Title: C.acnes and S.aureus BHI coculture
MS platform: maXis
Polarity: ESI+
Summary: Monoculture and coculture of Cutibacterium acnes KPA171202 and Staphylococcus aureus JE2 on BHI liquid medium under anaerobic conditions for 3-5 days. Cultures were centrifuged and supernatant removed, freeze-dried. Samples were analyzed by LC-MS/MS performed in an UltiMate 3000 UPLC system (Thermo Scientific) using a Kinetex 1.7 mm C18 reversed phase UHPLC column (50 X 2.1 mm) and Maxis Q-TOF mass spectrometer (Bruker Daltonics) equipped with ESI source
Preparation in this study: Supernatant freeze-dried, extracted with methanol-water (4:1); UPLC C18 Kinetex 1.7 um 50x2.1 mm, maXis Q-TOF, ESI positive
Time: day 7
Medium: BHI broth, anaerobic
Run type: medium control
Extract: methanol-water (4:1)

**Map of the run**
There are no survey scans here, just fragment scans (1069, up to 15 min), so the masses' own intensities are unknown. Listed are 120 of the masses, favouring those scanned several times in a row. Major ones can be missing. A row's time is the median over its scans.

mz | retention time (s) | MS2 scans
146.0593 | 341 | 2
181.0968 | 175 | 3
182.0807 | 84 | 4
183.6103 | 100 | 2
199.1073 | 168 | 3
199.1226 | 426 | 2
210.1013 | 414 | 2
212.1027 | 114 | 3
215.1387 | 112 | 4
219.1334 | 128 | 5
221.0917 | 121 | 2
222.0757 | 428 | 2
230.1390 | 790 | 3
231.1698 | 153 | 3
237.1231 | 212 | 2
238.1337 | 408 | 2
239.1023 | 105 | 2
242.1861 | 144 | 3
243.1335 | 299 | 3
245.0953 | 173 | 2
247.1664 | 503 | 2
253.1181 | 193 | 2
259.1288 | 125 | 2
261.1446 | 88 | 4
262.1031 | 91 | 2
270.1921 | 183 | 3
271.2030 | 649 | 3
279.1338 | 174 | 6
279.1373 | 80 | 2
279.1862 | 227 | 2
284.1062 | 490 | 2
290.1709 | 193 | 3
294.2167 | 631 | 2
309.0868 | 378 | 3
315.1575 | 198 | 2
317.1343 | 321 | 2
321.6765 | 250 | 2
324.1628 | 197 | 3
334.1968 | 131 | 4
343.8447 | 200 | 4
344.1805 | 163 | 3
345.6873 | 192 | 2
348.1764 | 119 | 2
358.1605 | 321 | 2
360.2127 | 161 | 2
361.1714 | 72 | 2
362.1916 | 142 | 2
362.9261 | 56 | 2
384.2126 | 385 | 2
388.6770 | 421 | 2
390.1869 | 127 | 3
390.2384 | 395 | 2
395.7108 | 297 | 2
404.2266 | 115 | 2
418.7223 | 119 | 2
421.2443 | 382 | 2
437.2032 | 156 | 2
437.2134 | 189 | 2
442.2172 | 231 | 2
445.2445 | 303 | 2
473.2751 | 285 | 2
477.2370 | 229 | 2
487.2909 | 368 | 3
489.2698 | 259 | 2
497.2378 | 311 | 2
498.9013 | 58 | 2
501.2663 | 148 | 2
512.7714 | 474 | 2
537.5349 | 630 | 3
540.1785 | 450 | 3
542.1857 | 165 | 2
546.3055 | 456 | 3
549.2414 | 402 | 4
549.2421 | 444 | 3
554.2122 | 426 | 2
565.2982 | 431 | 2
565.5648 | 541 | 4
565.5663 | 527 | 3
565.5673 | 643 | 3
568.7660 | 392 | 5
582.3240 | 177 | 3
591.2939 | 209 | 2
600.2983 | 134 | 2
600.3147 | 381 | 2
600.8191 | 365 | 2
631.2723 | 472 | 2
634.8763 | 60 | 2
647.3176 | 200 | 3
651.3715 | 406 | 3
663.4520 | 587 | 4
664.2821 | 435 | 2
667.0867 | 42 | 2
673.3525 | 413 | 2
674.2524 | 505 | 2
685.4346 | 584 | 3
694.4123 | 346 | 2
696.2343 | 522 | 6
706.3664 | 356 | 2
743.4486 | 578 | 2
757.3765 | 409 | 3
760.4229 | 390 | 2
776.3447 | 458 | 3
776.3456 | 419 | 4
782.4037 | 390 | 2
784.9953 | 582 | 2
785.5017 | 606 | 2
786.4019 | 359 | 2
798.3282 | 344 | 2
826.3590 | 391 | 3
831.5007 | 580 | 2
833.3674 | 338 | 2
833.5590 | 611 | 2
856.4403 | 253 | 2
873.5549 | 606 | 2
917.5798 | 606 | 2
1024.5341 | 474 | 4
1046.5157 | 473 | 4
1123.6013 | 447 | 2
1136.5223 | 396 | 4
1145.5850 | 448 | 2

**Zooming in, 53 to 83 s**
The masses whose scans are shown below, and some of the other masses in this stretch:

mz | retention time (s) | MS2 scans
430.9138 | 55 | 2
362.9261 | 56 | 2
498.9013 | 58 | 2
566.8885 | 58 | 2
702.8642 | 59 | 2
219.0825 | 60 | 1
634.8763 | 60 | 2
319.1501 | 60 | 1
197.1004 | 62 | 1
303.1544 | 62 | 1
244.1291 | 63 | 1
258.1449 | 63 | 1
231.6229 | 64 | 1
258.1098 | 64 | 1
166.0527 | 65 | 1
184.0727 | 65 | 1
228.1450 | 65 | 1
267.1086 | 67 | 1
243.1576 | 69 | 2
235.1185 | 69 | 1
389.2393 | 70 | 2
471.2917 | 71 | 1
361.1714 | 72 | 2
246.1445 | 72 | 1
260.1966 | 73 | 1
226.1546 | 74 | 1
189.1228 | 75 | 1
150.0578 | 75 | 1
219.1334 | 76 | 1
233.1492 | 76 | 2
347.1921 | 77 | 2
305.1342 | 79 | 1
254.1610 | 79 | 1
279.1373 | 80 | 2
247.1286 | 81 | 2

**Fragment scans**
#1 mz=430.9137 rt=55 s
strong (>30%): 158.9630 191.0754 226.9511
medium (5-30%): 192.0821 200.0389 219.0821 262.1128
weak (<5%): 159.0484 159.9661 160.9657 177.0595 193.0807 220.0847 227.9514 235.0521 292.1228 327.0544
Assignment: Likely salt cluster ion.

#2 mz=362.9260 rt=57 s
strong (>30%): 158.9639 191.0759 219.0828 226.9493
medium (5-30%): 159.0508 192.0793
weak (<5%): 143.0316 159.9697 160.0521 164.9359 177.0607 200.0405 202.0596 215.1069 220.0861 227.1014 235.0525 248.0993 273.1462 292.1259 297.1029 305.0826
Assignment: Likely salt cluster ion.

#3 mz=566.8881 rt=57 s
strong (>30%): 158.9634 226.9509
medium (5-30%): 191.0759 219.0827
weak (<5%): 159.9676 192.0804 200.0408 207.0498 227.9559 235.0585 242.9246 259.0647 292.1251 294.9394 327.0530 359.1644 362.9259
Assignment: Likely salt cluster ion.

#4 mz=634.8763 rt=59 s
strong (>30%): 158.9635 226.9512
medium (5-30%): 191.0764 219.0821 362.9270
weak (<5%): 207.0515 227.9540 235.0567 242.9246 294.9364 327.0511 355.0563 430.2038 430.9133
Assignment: Likely salt cluster ion.

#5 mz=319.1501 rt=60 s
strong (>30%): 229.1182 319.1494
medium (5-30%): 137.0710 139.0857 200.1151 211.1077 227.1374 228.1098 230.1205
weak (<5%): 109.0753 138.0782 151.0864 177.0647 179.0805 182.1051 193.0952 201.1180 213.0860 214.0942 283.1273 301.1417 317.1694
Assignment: Ranked ion formulas (unconfirmed): C13H23N2O7+, score 0.36. Mass differences fit C6H12O6 to 139.0857. Fragments with one fitting formula: 139.0857 C7H11N2O+.

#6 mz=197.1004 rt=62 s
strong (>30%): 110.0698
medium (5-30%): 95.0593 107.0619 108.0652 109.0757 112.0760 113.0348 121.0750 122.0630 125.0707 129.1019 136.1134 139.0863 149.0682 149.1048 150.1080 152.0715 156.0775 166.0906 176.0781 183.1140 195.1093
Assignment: Likely Arginine, NC(N)=NCCCC(N)C(=O)O (C6H14N4O2, [M+Na]+). Class: Carboxylic acids and derivatives. Another ion of the same compound would help confirm this.

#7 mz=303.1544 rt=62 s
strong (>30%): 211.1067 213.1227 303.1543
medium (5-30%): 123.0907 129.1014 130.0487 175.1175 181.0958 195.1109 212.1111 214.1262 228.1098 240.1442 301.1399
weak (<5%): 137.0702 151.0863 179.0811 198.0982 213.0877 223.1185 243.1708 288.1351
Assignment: Ion formula probably C13H23N2O6+. This spectrum alone may not be enough to confirm it.
Structure candidates for C13H22N2O6 [M+H]+, most likely first: Mycosporine glutaminol, COC1=C(NC(CO)CCC(N)=O)CC(O)(CO)CC1=O: 0.28; Mycosporine-ornithine, COC1=C(NCCCC(N)C(=O)O)CC(O)(CO)CC1=O: 0.03; other: 0.69

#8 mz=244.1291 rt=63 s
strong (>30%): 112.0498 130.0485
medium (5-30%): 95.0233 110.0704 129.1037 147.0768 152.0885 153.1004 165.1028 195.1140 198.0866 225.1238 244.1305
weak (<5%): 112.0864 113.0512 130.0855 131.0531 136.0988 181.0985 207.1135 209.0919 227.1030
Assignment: Likely Pro-Gln, NC(=O)CCC(NC(=O)C1CCCN1)C(=O)O or a close isomer (C10H17N3O4, [M+H]+). Class: Carboxylic acids and derivatives. A better scan would help confirm this.
Structure candidates for C10H17N3O4 [M+H]+, most likely first: Pro-Gln, NC(=O)CCC(NC(=O)C1CCCN1)C(=O)O: 0.41; other: 0.59

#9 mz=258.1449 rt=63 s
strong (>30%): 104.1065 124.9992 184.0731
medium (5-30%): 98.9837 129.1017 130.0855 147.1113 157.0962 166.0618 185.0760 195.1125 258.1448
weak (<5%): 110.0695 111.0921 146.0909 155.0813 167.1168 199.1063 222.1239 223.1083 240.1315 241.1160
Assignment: Mass differences fit C5H7NO3 to 129.1017. Fragments with one fitting formula: 157.0962 C7H13N2O2+, 130.0855 C6H12NO2+, 129.1017 C6H13N2O+, 104.1065 C5H14NO+. Commonly read as 104.1065 (choline), though other structures fit.

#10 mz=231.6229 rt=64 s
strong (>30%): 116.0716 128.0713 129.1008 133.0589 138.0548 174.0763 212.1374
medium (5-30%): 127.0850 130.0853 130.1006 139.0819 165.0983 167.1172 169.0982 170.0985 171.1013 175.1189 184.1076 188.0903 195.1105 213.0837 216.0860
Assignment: No confident match or formula.

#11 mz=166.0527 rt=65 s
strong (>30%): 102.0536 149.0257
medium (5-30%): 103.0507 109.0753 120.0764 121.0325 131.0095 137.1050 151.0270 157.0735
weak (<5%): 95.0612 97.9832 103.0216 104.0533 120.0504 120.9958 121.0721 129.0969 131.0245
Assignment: Ion formula probably C5H12NO3S+. This spectrum alone may not be enough to confirm it.
Structure candidates for C5H11NO3S [M+H]+, most likely first: Methionine sulfoxide, C[S+]([O-])CCC(N)C(=O)O: 0.38; other: 0.62

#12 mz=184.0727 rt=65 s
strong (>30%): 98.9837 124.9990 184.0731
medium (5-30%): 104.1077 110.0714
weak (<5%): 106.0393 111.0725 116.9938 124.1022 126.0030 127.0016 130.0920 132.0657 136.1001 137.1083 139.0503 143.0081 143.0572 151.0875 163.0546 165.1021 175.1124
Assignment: Ranked ion formulas (unconfirmed): C5H15NO4P+, score 0.25. Mass differences fit C3H9N to 124.9990, C2H2O3 to 110.0714.

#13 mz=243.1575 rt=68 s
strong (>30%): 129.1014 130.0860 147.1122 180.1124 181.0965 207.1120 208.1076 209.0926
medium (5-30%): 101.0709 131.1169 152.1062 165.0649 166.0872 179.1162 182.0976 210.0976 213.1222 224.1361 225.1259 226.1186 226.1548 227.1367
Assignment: No annotation.

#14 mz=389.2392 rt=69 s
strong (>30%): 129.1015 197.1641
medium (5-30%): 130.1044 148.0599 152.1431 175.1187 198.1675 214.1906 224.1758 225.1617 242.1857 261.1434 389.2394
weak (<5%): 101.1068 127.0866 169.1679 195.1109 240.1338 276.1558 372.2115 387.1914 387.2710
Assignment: C17H33N4O6+; most likely C17H32N4O6 as [M+H]+. No structure assigned. Class: Polypeptides.
Structure candidates for C17H32N4O6 [M+H]+, most likely first: Lys-Leu-Glu, CC(C)CC(NC(=O)C(N)CCCCN)C(=O)NC(CCC(=O)O)C(=O)O: 0.08; Lys-Ile-Glu, CCC(C)C(NC(=O)C(N)CCCCN)C(=O)NC(CCC(=O)O)C(=O)O: 0.06; other: 0.86

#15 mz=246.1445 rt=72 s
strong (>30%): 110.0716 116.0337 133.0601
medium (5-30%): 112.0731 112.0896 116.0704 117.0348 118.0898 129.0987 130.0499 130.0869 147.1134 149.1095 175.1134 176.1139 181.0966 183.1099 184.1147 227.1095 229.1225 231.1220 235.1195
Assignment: Ion formula probably C10H20N3O4+.

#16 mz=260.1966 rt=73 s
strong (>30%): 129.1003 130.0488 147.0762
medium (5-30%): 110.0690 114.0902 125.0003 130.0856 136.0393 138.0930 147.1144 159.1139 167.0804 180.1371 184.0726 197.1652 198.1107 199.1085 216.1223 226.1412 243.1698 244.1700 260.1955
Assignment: C12H26N3O3+; most likely C12H25N3O3 as [M+H]+. No structure assigned.

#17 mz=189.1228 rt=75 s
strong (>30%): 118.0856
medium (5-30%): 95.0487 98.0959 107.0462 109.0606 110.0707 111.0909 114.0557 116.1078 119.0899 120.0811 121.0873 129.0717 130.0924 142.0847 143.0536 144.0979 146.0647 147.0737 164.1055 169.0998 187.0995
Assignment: C8H17N2O3+; most likely C8H16N2O3 as [M+H]+. No structure assigned. Class: Carboxylic acids and derivatives.

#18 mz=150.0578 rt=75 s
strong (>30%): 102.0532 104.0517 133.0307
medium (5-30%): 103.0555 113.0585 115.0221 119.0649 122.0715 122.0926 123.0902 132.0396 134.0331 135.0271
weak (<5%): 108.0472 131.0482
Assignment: Composition C5H12NO2S+; not identified further. Class: Carboxylic acids and derivatives. A better scan would help confirm this.

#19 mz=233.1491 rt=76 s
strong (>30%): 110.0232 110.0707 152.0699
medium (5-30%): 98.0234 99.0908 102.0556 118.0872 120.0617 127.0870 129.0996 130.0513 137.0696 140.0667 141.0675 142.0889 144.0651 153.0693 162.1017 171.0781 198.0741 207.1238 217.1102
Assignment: Ion formula probably C10H21N2O4+. A better scan would help confirm this. Much of the strong signal is not assigned to this ion.

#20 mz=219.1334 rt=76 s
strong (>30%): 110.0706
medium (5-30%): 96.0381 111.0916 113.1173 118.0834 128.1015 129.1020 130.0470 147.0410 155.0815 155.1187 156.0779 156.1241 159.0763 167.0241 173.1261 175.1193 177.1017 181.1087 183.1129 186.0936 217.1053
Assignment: Ion formula probably C9H19N2O4+. A better scan would help confirm this. Much of the strong signal is not assigned to this ion.

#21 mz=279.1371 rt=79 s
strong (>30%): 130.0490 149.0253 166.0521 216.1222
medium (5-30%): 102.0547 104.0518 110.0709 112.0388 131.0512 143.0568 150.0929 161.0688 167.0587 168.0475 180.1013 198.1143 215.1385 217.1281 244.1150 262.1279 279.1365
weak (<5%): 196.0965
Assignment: Ranked ion formulas (unconfirmed): C11H23N2O4S+, score 0.88. The first would be C11H22N2O4S as [M+H]+. Fragments with one fitting formula: 130.0490 C5H8NO3+, 102.0547 C4H8NO2+.

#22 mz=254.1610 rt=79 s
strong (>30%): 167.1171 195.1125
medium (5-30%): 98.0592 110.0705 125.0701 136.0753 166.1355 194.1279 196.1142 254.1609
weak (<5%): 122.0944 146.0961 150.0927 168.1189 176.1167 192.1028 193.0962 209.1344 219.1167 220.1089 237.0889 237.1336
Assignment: Tentatively Verpacamide A, NC(N)=NCCCC1NC(=O)C2CCCN2C1=O or a related isomer (C11H19N5O2, [M+H]+).

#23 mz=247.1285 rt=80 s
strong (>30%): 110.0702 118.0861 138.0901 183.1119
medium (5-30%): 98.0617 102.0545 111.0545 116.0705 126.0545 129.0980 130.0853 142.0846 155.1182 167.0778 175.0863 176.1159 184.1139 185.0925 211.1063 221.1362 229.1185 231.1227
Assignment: Tentatively H-glu-val-oh, CC(C)C(NC(=O)C(N)CCC(=O)O)C(=O)O or a related isomer (C10H18N2O5, [M+H]+). Class: Carboxylic acids and derivatives.

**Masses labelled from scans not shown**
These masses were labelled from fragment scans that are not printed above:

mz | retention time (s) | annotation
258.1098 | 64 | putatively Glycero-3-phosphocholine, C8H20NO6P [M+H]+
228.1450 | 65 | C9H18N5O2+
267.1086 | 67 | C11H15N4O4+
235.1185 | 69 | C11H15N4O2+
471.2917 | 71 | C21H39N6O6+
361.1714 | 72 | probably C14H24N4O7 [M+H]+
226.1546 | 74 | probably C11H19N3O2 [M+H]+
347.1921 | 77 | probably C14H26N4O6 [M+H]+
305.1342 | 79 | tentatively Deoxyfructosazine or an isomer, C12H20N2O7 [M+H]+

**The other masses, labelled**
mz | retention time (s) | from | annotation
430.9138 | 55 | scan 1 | probably a salt cluster ion
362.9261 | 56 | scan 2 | probably a salt cluster ion
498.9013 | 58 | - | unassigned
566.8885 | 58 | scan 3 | probably a salt cluster ion
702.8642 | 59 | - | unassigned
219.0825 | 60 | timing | probably [M+2Na-H]+ of the molecule that gives 197.1004 (likely Arginine)
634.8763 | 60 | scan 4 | probably a salt cluster ion
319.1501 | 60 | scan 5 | unassigned
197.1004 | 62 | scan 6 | likely Arginine, C6H14N4O2 [M+Na]+
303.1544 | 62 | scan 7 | tentatively C13H23N2O6+
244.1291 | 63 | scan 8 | likely Pro-Gln or an isomer, C10H17N3O4 [M+H]+
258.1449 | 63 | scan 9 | unassigned
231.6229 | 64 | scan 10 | unassigned
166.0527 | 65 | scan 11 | tentatively C5H12NO3S+
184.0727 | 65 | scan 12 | unassigned
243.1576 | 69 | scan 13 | unassigned
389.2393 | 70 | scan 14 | probably C17H32N4O6 [M+H]+
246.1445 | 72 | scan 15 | tentatively C10H20N3O4+
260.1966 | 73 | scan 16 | probably C12H25N3O3 [M+H]+
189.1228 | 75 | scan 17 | probably C8H16N2O3 [M+H]+
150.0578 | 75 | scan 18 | probably C5H12NO2S+
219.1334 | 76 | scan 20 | tentatively C9H19N2O4+ (the spectrum may be mixed)
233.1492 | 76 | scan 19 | tentatively C10H21N2O4+ (the spectrum may be mixed)
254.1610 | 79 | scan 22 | tentatively Verpacamide A or an isomer, C11H19N5O2 [M+H]+
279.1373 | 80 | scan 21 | unassigned
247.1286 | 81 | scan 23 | tentatively H-glu-val-oh or an isomer, C10H18N2O5 [M+H]+

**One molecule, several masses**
- At 62 s, 2 masses probably come from one molecule, likely Arginine (C6H14N4O2): 197.1004 [M+Na]+ and 219.0825 [M+2Na-H]+.